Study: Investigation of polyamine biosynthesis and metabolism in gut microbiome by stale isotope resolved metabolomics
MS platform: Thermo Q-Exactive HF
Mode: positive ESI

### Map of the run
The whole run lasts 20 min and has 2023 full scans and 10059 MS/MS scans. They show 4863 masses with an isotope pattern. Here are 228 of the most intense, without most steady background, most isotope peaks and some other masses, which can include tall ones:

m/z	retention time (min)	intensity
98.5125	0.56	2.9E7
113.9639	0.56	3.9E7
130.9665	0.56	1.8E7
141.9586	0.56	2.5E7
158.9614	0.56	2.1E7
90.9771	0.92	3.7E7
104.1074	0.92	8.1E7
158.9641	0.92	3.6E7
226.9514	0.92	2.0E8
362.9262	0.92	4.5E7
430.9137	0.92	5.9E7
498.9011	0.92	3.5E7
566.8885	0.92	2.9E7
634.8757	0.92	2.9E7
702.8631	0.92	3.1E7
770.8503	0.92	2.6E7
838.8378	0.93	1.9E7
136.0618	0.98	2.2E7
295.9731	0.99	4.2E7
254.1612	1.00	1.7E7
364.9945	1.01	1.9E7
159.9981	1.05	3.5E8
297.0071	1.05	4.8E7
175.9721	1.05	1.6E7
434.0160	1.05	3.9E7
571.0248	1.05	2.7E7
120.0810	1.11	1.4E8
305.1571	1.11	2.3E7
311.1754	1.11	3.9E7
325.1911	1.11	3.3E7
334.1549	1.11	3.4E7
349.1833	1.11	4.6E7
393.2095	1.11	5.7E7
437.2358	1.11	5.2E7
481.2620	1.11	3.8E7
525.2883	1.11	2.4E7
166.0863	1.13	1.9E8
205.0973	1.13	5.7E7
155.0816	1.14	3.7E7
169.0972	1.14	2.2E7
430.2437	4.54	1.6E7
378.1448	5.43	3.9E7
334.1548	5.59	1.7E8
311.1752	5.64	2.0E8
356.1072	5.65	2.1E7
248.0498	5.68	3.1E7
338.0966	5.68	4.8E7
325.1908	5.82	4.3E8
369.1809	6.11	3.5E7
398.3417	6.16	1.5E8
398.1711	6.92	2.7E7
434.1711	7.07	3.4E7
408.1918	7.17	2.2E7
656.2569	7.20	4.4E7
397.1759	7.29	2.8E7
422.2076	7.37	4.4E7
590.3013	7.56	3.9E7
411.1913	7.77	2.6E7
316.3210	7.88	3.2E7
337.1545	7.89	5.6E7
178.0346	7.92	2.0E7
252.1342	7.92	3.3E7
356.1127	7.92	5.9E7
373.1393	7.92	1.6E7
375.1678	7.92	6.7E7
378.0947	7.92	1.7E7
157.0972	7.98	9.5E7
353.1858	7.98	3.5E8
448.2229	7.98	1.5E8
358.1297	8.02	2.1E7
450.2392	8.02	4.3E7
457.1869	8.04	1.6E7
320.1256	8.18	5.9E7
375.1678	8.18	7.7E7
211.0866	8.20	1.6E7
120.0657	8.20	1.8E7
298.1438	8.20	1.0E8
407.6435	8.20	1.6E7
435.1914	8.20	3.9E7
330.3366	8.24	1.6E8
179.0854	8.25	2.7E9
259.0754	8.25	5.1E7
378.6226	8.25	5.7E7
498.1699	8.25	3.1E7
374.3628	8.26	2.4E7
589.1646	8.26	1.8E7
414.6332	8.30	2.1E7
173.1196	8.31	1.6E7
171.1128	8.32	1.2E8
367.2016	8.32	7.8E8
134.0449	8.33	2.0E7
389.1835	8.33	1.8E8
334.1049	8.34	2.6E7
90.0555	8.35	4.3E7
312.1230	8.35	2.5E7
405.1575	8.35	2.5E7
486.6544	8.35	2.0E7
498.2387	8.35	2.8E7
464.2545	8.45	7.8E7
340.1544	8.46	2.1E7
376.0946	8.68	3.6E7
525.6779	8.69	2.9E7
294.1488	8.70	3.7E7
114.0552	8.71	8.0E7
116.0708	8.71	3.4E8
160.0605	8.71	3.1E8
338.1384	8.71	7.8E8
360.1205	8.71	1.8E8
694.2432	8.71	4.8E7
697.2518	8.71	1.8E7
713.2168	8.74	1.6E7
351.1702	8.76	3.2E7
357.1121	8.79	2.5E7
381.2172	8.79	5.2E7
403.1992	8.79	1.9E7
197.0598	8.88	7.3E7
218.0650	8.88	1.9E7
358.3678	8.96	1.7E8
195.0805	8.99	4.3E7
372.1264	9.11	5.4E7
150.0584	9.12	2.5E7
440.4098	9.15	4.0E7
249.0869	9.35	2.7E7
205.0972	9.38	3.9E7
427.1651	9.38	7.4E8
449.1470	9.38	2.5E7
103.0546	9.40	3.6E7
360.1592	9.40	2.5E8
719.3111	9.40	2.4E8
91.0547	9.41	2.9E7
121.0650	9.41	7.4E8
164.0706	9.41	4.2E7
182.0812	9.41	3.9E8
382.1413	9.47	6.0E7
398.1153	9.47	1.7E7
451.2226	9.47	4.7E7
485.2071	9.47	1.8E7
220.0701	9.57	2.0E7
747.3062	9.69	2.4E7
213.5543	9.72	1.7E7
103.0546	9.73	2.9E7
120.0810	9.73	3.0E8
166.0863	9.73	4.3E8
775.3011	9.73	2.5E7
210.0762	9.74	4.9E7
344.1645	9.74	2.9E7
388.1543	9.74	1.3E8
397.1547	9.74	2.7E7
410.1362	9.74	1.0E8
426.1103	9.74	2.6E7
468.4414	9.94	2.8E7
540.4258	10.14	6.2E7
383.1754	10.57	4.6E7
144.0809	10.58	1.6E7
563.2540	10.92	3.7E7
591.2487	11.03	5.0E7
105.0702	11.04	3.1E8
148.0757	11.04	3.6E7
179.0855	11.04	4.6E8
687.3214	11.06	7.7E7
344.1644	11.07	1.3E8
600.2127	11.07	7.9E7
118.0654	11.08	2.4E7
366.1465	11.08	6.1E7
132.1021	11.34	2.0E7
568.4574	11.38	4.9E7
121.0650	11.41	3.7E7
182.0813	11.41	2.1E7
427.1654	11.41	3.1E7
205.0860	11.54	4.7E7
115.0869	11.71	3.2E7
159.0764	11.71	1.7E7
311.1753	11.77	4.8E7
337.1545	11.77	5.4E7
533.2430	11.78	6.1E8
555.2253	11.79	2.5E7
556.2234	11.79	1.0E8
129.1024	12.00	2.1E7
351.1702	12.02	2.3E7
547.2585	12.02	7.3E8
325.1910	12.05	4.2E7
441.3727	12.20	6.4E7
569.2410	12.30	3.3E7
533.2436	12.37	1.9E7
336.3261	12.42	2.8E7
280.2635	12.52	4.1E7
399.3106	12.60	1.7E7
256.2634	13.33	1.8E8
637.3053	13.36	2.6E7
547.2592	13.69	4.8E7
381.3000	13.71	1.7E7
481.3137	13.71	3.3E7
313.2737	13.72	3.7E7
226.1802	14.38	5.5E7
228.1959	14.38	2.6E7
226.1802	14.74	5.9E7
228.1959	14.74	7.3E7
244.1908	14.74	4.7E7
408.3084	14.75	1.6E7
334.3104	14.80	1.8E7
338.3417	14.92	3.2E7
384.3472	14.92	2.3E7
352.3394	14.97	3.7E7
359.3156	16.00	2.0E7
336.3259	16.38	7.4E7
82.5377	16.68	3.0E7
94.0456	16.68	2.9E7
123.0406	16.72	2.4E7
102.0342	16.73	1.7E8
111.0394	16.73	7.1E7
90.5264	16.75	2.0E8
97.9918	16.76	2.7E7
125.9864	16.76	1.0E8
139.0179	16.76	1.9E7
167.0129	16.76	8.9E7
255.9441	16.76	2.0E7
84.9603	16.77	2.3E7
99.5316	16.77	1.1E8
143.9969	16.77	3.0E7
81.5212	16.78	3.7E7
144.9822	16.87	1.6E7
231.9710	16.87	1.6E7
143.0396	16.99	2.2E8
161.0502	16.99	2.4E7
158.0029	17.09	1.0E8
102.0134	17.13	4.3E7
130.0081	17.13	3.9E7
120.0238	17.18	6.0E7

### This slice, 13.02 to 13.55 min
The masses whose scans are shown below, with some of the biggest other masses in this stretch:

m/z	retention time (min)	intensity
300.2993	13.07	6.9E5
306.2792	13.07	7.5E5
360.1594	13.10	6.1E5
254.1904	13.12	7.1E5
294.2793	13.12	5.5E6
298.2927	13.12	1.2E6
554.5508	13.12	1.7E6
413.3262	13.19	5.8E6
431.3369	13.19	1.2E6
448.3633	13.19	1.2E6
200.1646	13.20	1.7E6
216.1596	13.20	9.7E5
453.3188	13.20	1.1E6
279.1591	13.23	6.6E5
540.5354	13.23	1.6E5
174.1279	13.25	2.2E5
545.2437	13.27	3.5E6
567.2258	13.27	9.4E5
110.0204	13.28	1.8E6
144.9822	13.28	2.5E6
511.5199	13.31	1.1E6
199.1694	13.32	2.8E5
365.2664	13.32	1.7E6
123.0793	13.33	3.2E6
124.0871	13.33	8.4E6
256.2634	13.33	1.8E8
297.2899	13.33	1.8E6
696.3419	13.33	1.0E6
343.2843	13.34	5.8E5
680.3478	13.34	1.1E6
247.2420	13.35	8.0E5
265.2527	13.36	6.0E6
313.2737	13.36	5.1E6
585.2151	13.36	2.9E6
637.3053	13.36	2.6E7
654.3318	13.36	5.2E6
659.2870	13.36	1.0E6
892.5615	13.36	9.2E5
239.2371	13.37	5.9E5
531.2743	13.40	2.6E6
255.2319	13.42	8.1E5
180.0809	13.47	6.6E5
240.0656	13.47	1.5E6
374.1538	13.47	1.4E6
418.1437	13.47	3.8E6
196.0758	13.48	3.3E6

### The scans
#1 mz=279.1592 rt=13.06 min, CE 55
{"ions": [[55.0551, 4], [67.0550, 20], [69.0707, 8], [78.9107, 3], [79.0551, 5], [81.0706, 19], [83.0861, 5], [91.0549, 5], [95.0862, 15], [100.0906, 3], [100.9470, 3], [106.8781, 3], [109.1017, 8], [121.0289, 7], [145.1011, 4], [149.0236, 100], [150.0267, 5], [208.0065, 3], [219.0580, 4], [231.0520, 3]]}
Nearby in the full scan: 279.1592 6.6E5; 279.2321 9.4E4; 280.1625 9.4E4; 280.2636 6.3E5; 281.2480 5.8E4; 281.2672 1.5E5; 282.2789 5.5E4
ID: C16H23O4+; most likely C16H22O4 as [M+H]+. No structure assigned. (p = 0.95). Class: Benzene and substituted derivatives.
Peak formulas, by exact mass:
- 55.0551 C4H7+
- 67.0550 C5H7+
- 69.0707 C5H9+
- 79.0551 C6H7+
- 81.0706 C6H9+
- 83.0861 C6H11+
- 91.0549 C7H7+
- 95.0862 C7H11+
- 109.1017 C8H13+
- 121.0289 C7H5O2+
- 149.0236 C8H5O3+

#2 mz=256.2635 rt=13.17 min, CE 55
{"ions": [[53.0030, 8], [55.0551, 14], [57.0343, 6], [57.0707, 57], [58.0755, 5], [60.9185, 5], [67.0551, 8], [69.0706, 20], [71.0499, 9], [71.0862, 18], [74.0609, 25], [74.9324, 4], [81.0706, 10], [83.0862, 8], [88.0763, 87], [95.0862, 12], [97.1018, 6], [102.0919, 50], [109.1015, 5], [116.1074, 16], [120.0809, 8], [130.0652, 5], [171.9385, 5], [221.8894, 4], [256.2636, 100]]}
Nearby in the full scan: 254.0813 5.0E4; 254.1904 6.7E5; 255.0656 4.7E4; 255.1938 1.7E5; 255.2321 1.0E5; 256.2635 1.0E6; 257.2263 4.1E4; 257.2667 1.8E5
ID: Likely Palmitamide, CCCCCCCCCCCCCCCC(N)=O or a close isomer (C16H33NO, [M+H]+). (p = 0.86).
Peak formulas, by exact mass:
- 55.0551 C4H7+
- 57.0343 C3H5O+
- 57.0707 C4H9+
- 67.0551 C5H7+
- 69.0706 C5H9+
- 71.0499 C4H7O+
- 71.0862 C5H11+
- 74.0609 C3H8NO+
- 81.0706 C6H9+
- 83.0862 C6H11+
- 88.0763 C4H10NO+
- 95.0862 C7H11+
- 97.1018 C7H13+
- 102.0919 C5H12NO+
- 109.1015 C8H13+
- 116.1074 C6H14NO+
- 256.2636 precursor

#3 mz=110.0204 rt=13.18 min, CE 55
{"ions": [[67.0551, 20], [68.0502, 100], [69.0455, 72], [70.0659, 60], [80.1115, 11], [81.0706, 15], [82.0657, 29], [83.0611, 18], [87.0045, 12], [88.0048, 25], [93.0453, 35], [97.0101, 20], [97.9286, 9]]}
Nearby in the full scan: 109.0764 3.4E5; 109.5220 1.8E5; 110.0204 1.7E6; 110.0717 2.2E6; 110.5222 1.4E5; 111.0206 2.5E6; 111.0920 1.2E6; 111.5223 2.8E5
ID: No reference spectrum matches. No confident formula. The spectrum may be mixed.

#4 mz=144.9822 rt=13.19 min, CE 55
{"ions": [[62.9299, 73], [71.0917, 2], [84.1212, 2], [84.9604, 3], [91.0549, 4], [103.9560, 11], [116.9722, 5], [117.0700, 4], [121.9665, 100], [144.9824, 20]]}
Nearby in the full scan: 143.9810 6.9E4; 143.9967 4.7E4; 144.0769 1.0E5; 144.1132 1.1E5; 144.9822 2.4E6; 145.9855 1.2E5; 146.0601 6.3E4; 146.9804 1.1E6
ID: Likely inorganic or metal-containing ion. (p = 0.80)

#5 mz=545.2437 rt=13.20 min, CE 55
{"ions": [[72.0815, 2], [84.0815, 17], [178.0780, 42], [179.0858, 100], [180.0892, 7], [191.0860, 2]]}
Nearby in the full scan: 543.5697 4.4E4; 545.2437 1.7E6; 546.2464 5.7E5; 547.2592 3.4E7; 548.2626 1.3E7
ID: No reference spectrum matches. Ranked ion formulas (unconfirmed): C35H33N2O4+, score 0.68. The first would be C35H32N2O4 as [M+H]+. If C35H33N2O4+: peaks explained: 179.0858 C14H11+, 84.0815 C5H10N+.

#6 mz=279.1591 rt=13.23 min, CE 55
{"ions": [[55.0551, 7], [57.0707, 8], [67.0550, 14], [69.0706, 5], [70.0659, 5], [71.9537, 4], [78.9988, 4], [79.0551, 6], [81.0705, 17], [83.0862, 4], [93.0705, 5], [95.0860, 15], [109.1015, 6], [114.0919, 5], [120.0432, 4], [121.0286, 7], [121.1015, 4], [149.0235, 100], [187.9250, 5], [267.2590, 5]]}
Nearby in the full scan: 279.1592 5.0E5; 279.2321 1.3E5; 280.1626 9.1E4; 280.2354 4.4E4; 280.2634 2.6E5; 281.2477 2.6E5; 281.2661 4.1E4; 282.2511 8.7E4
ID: C16H23O4+; most likely C16H22O4 as [M+H]+. No structure assigned. (p = 0.95).
Peak formulas, by exact mass:
- 55.0551 C4H7+
- 57.0707 C4H9+
- 67.0550 C5H7+
- 69.0706 C5H9+
- 79.0551 C6H7+
- 81.0705 C6H9+
- 83.0862 C6H11+
- 93.0705 C7H9+
- 95.0860 C7H11+
- 109.1015 C8H13+
- 121.0286 C7H5O2+
- 121.1015 C9H13+
- 149.0235 C8H5O3+

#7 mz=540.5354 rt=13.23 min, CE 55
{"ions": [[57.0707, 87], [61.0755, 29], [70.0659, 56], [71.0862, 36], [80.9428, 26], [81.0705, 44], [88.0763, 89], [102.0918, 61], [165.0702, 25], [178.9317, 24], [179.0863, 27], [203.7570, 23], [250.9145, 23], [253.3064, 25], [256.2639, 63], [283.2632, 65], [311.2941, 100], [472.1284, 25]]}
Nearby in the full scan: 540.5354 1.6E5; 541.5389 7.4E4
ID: The ion is C34H70NO3+. (p = 0.99).
Peak formulas, by exact mass:
- 57.0707 C4H9+
- 71.0862 C5H11+
- 81.0705 C6H9+
- 256.2639 C16H34NO+
- 283.2632 C18H35O2+

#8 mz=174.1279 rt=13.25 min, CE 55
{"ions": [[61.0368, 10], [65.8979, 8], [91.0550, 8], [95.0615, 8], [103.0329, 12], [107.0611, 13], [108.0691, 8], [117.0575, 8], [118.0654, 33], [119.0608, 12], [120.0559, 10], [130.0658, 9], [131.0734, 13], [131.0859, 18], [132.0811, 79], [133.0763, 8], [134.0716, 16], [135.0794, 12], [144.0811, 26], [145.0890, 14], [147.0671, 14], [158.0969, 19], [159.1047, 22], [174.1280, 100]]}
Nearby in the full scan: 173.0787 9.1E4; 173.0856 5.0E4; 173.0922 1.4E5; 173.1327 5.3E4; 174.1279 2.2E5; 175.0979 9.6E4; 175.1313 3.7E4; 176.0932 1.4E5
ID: C12H16N+; most likely C12H15N as [M+H]+. No structure assigned. (p = 0.84).
Peak formulas, by exact mass:
- 91.0550 C7H7+
- 117.0575 C8H7N+•
- 118.0654 C8H8N+
- 130.0658 C9H8N+
- 131.0734 C9H9N+•
- 131.0859 C10H11+
- 132.0811 C9H10N+
- 144.0811 C10H10N+
- 145.0890 C10H11N+•
- 158.0969 C11H12N+
- 159.1047 C11H13N+•
- 174.1280 precursor
Chance of each structure for C12H15N [M+H]+:
- 2,2,4-Trimethyl-1,2-dihydroquinoline, CC1=CC(C)(C)Nc2ccccc21: 0.39
- something else: 0.61

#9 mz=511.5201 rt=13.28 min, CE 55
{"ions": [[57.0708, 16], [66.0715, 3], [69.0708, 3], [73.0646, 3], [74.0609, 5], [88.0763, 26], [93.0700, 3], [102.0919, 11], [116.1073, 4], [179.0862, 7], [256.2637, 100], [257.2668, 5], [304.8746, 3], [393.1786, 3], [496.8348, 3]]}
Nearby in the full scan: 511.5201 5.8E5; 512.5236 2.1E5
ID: Elutes with scan 2, and the two masses fit one molecule, C16H33NO, as [M+H]+ there and [2M+H]+ here. So this ion is probably C32H67N2O2+.
Peak formulas, by exact mass:
- 57.0708 C4H9+
- 74.0609 C3H8NO+
- 88.0763 C4H10NO+
- 102.0919 C5H12NO+
- 116.1073 C6H14NO+
- 256.2637 C16H34NO+

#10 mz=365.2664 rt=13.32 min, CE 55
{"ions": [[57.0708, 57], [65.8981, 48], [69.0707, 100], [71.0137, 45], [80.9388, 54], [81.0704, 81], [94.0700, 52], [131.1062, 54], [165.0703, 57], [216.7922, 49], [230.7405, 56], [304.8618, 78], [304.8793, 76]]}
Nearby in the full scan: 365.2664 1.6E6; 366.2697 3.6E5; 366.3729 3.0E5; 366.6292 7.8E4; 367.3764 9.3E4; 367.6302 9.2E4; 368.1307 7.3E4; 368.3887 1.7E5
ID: Tentative composition C20H38NaO4+. Another ion of the same compound would help confirm this. Some main peaks are unassigned, so the spectrum may be mixed.

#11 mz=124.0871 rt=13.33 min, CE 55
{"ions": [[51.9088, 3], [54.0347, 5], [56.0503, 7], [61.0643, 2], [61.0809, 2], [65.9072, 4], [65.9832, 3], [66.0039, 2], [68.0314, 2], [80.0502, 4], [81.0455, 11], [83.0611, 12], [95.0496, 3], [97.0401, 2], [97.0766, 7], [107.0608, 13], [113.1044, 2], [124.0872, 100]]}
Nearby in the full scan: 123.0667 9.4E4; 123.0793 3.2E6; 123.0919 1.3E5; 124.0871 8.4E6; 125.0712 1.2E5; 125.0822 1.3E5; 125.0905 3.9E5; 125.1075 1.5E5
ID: The ion is C6H10N3+. (p = 1.00).
Peak formulas, by exact mass:
- 54.0347 C3H4N+
- 56.0503 C3H6N+
- 80.0502 C5H6N+
- 81.0455 C4H5N2+
- 83.0611 C4H7N2+
- 97.0766 C5H9N2+
- 107.0608 C6H7N2+
- 124.0872 precursor

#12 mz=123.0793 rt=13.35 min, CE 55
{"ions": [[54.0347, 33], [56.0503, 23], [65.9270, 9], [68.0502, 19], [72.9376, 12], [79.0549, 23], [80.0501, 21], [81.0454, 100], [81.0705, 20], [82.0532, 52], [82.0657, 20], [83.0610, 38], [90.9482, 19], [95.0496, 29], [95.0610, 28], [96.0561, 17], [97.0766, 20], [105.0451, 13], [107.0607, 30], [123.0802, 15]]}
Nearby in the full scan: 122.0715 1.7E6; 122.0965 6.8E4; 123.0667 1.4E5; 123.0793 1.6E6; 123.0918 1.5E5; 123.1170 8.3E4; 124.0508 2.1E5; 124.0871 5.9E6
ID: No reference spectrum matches. No confident formula. Small ions: 107.0607 C6H7N2+, 96.0561 C4H6N3+, 95.0610 C5H7N2+, 95.0496 C6H7O+, 83.0610 C4H7N2+, 82.0657 C5H8N+, 81.0705 C6H9+, 81.0454 C4H5N2+, 80.0501 C5H6N+, 79.0549 C6H7+.

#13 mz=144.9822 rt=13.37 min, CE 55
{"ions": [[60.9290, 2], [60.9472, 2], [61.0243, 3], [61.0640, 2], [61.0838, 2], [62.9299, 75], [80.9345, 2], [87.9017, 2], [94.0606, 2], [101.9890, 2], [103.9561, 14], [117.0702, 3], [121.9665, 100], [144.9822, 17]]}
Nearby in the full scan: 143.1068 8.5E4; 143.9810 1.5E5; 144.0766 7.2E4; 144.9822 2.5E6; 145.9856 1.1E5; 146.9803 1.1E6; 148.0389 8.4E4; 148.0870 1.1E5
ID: Likely inorganic or metal-containing ion. A better scan would help confirm this. (p = 0.78)

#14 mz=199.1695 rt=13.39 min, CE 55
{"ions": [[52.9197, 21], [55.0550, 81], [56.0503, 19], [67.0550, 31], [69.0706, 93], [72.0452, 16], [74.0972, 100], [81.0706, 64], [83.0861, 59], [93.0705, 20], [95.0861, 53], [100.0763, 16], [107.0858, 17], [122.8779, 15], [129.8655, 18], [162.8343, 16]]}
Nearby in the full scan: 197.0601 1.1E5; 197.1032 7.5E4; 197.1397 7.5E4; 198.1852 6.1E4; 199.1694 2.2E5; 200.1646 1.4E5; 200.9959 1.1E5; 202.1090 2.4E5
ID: C12H23O2+; most likely C12H22O2 as [M+H]+. No structure assigned. (p = 0.78).
Peak formulas, by exact mass:
- 55.0550 C4H7+
- 67.0550 C5H7+
- 69.0706 C5H9+
- 81.0706 C6H9+
- 83.0861 C6H11+
- 93.0705 C7H9+
- 95.0861 C7H11+
- 107.0858 C8H11+

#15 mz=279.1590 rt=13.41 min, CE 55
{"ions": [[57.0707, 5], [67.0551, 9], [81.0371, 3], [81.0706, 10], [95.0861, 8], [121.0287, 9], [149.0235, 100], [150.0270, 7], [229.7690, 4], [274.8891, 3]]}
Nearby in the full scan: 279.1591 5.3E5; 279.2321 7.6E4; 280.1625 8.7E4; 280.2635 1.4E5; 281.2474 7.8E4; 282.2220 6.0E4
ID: C16H23O4+; most likely C16H22O4 as [M+H]+. No structure assigned. (p = 0.98).
Peak formulas, by exact mass:
- 57.0707 C4H9+
- 67.0551 C5H7+
- 81.0706 C6H9+
- 95.0861 C7H11+
- 121.0287 C7H5O2+
- 149.0235 C8H5O3+

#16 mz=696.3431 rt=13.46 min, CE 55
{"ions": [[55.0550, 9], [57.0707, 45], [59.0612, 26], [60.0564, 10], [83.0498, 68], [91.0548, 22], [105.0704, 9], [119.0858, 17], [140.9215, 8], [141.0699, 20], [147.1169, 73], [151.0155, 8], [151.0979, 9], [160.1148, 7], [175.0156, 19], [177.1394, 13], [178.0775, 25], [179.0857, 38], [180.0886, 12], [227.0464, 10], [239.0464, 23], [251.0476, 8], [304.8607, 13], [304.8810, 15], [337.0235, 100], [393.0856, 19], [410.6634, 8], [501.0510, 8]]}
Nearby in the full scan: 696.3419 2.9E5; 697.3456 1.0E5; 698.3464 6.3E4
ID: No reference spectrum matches. Ranked ion formulas (unconfirmed): C34H44F2N9O5+, score 0.11. Small ions: 151.0979 C7H11N4+, 119.0858 C9H11+, 105.0704 C8H9+, 91.0548 C7H7+, 83.0498 C5H7O+.

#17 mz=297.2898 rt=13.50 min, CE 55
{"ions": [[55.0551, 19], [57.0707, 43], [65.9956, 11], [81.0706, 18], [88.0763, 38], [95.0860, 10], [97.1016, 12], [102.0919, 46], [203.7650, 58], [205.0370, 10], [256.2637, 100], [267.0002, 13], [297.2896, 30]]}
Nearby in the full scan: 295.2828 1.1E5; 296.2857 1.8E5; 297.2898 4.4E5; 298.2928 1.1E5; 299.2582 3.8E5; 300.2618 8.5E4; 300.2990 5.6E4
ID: Tentative composition C18H37N2O+. Another ion of the same compound would help confirm this. (p = 0.84).
Peak formulas, by exact mass:
- 55.0551 C4H7+
- 57.0707 C4H9+
- 81.0706 C6H9+
- 88.0763 C4H10NO+
- 95.0860 C7H11+
- 97.1016 C7H13+
- 102.0919 C5H12NO+
- 256.2637 C16H34NO+
- 297.2896 precursor

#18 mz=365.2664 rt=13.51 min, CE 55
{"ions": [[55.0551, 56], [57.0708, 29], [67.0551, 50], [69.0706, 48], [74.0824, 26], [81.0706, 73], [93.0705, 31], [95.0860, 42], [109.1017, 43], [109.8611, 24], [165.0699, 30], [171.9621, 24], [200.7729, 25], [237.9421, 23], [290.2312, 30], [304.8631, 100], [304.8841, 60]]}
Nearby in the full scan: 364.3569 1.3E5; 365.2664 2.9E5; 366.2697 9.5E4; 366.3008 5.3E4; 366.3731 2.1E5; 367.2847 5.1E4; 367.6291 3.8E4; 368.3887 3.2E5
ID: Tentative composition C20H38NaO4+. Another ion of the same compound would help confirm this. (p = 0.72).
Peak formulas, by exact mass:
- 55.0551 C4H7+
- 57.0708 C4H9+
- 67.0551 C5H7+
- 69.0706 C5H9+
- 81.0706 C6H9+
- 93.0705 C7H9+
- 95.0860 C7H11+
- 109.1017 C8H13+

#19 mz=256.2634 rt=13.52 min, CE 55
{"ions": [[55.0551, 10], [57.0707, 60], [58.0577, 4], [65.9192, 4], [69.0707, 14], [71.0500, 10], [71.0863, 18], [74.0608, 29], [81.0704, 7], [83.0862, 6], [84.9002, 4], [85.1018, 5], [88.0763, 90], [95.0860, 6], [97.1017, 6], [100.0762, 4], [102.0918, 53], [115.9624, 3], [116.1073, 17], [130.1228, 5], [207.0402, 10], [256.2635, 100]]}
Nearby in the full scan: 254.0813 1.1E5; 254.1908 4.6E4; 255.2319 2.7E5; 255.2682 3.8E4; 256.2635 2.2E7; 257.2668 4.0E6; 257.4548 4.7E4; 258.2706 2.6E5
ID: Likely Palmitamide, CCCCCCCCCCCCCCCC(N)=O or a close isomer (C16H33NO, [M+H]+). (p = 0.88).
Peak formulas, by exact mass:
- 55.0551 C4H7+
- 57.0707 C4H9+
- 69.0707 C5H9+
- 71.0500 C4H7O+
- 71.0863 C5H11+
- 74.0608 C3H8NO+
- 81.0704 C6H9+
- 83.0862 C6H11+
- 85.1018 C6H13+
- 88.0763 C4H10NO+
- 95.0860 C7H11+
- 97.1017 C7H13+
- 100.0762 C5H10NO+
- 102.0918 C5H12NO+
- 116.1073 C6H14NO+
- 130.1228 C7H16NO+
- 256.2635 precursor

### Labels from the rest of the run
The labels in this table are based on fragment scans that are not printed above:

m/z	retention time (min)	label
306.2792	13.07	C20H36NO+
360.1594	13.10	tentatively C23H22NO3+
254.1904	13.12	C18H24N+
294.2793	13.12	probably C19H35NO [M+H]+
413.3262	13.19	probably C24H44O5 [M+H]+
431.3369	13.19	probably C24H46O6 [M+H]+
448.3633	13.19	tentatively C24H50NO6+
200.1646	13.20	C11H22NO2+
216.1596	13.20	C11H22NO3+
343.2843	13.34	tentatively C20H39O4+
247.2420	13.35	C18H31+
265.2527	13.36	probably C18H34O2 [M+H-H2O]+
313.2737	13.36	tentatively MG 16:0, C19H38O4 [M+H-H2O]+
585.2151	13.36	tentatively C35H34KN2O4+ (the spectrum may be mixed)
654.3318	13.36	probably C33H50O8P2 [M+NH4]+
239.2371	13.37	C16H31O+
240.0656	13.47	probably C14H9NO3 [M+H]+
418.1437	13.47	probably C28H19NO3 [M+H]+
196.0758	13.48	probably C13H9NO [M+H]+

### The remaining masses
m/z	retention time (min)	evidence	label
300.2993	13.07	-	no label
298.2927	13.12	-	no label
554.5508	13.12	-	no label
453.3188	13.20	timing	probably [M+Na]+ of the molecule that gives 431.3369 (C24H46O6)
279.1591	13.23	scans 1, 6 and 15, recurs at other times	probably C16H22O4 [M+H]+ (perhaps background, or a peak's tail)
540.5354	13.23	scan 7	C34H70NO3+
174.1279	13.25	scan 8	probably C12H15N [M+H]+
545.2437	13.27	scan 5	no label
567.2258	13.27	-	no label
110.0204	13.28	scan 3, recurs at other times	no label (perhaps background, or a peak's tail)
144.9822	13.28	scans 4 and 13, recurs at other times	probably an inorganic or metal-containing ion (perhaps background, or a peak's tail)
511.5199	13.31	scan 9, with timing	probably [2M+H]+ of the molecule that gives 256.2634 (likely Palmitamide or an isomer), usually a lab contaminant
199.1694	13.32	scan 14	probably C12H22O2 [M+H]+
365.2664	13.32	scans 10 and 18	tentatively C20H38NaO4+ (the spectrum may be mixed)
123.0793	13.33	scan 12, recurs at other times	no label (perhaps background, or a peak's tail)
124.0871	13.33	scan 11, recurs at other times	C6H10N3+ (perhaps background, or a peak's tail)
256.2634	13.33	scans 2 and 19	likely Palmitamide or an isomer, C16H33NO [M+H]+, usually a lab contaminant
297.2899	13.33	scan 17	tentatively C18H37N2O+
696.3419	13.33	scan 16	no label
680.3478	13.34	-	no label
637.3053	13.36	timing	probably [M+H]+ of the molecule that gives 654.3318 (C33H50O8P2)
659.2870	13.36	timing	probably [M+Na]+ of the molecule that gives 654.3318 (C33H50O8P2)
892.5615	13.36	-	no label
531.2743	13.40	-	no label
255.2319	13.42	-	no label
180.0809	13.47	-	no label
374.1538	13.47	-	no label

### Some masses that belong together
- At 13.19 min, 2 masses probably come from one molecule, C24H46O6: 431.3369 [M+H]+ and 453.3188 [M+Na]+.
- At 13.33 min, 2 masses probably come from one molecule, likely Palmitamide or an isomer (C16H33NO), usually a lab contaminant: 256.2634 [M+H]+ and 511.5199 [2M+H]+.
- At 13.36 min, 3 masses probably come from one molecule, C33H50O8P2: 654.3318 [M+NH4]+, 637.3053 [M+H]+ and 659.2870 [M+Na]+.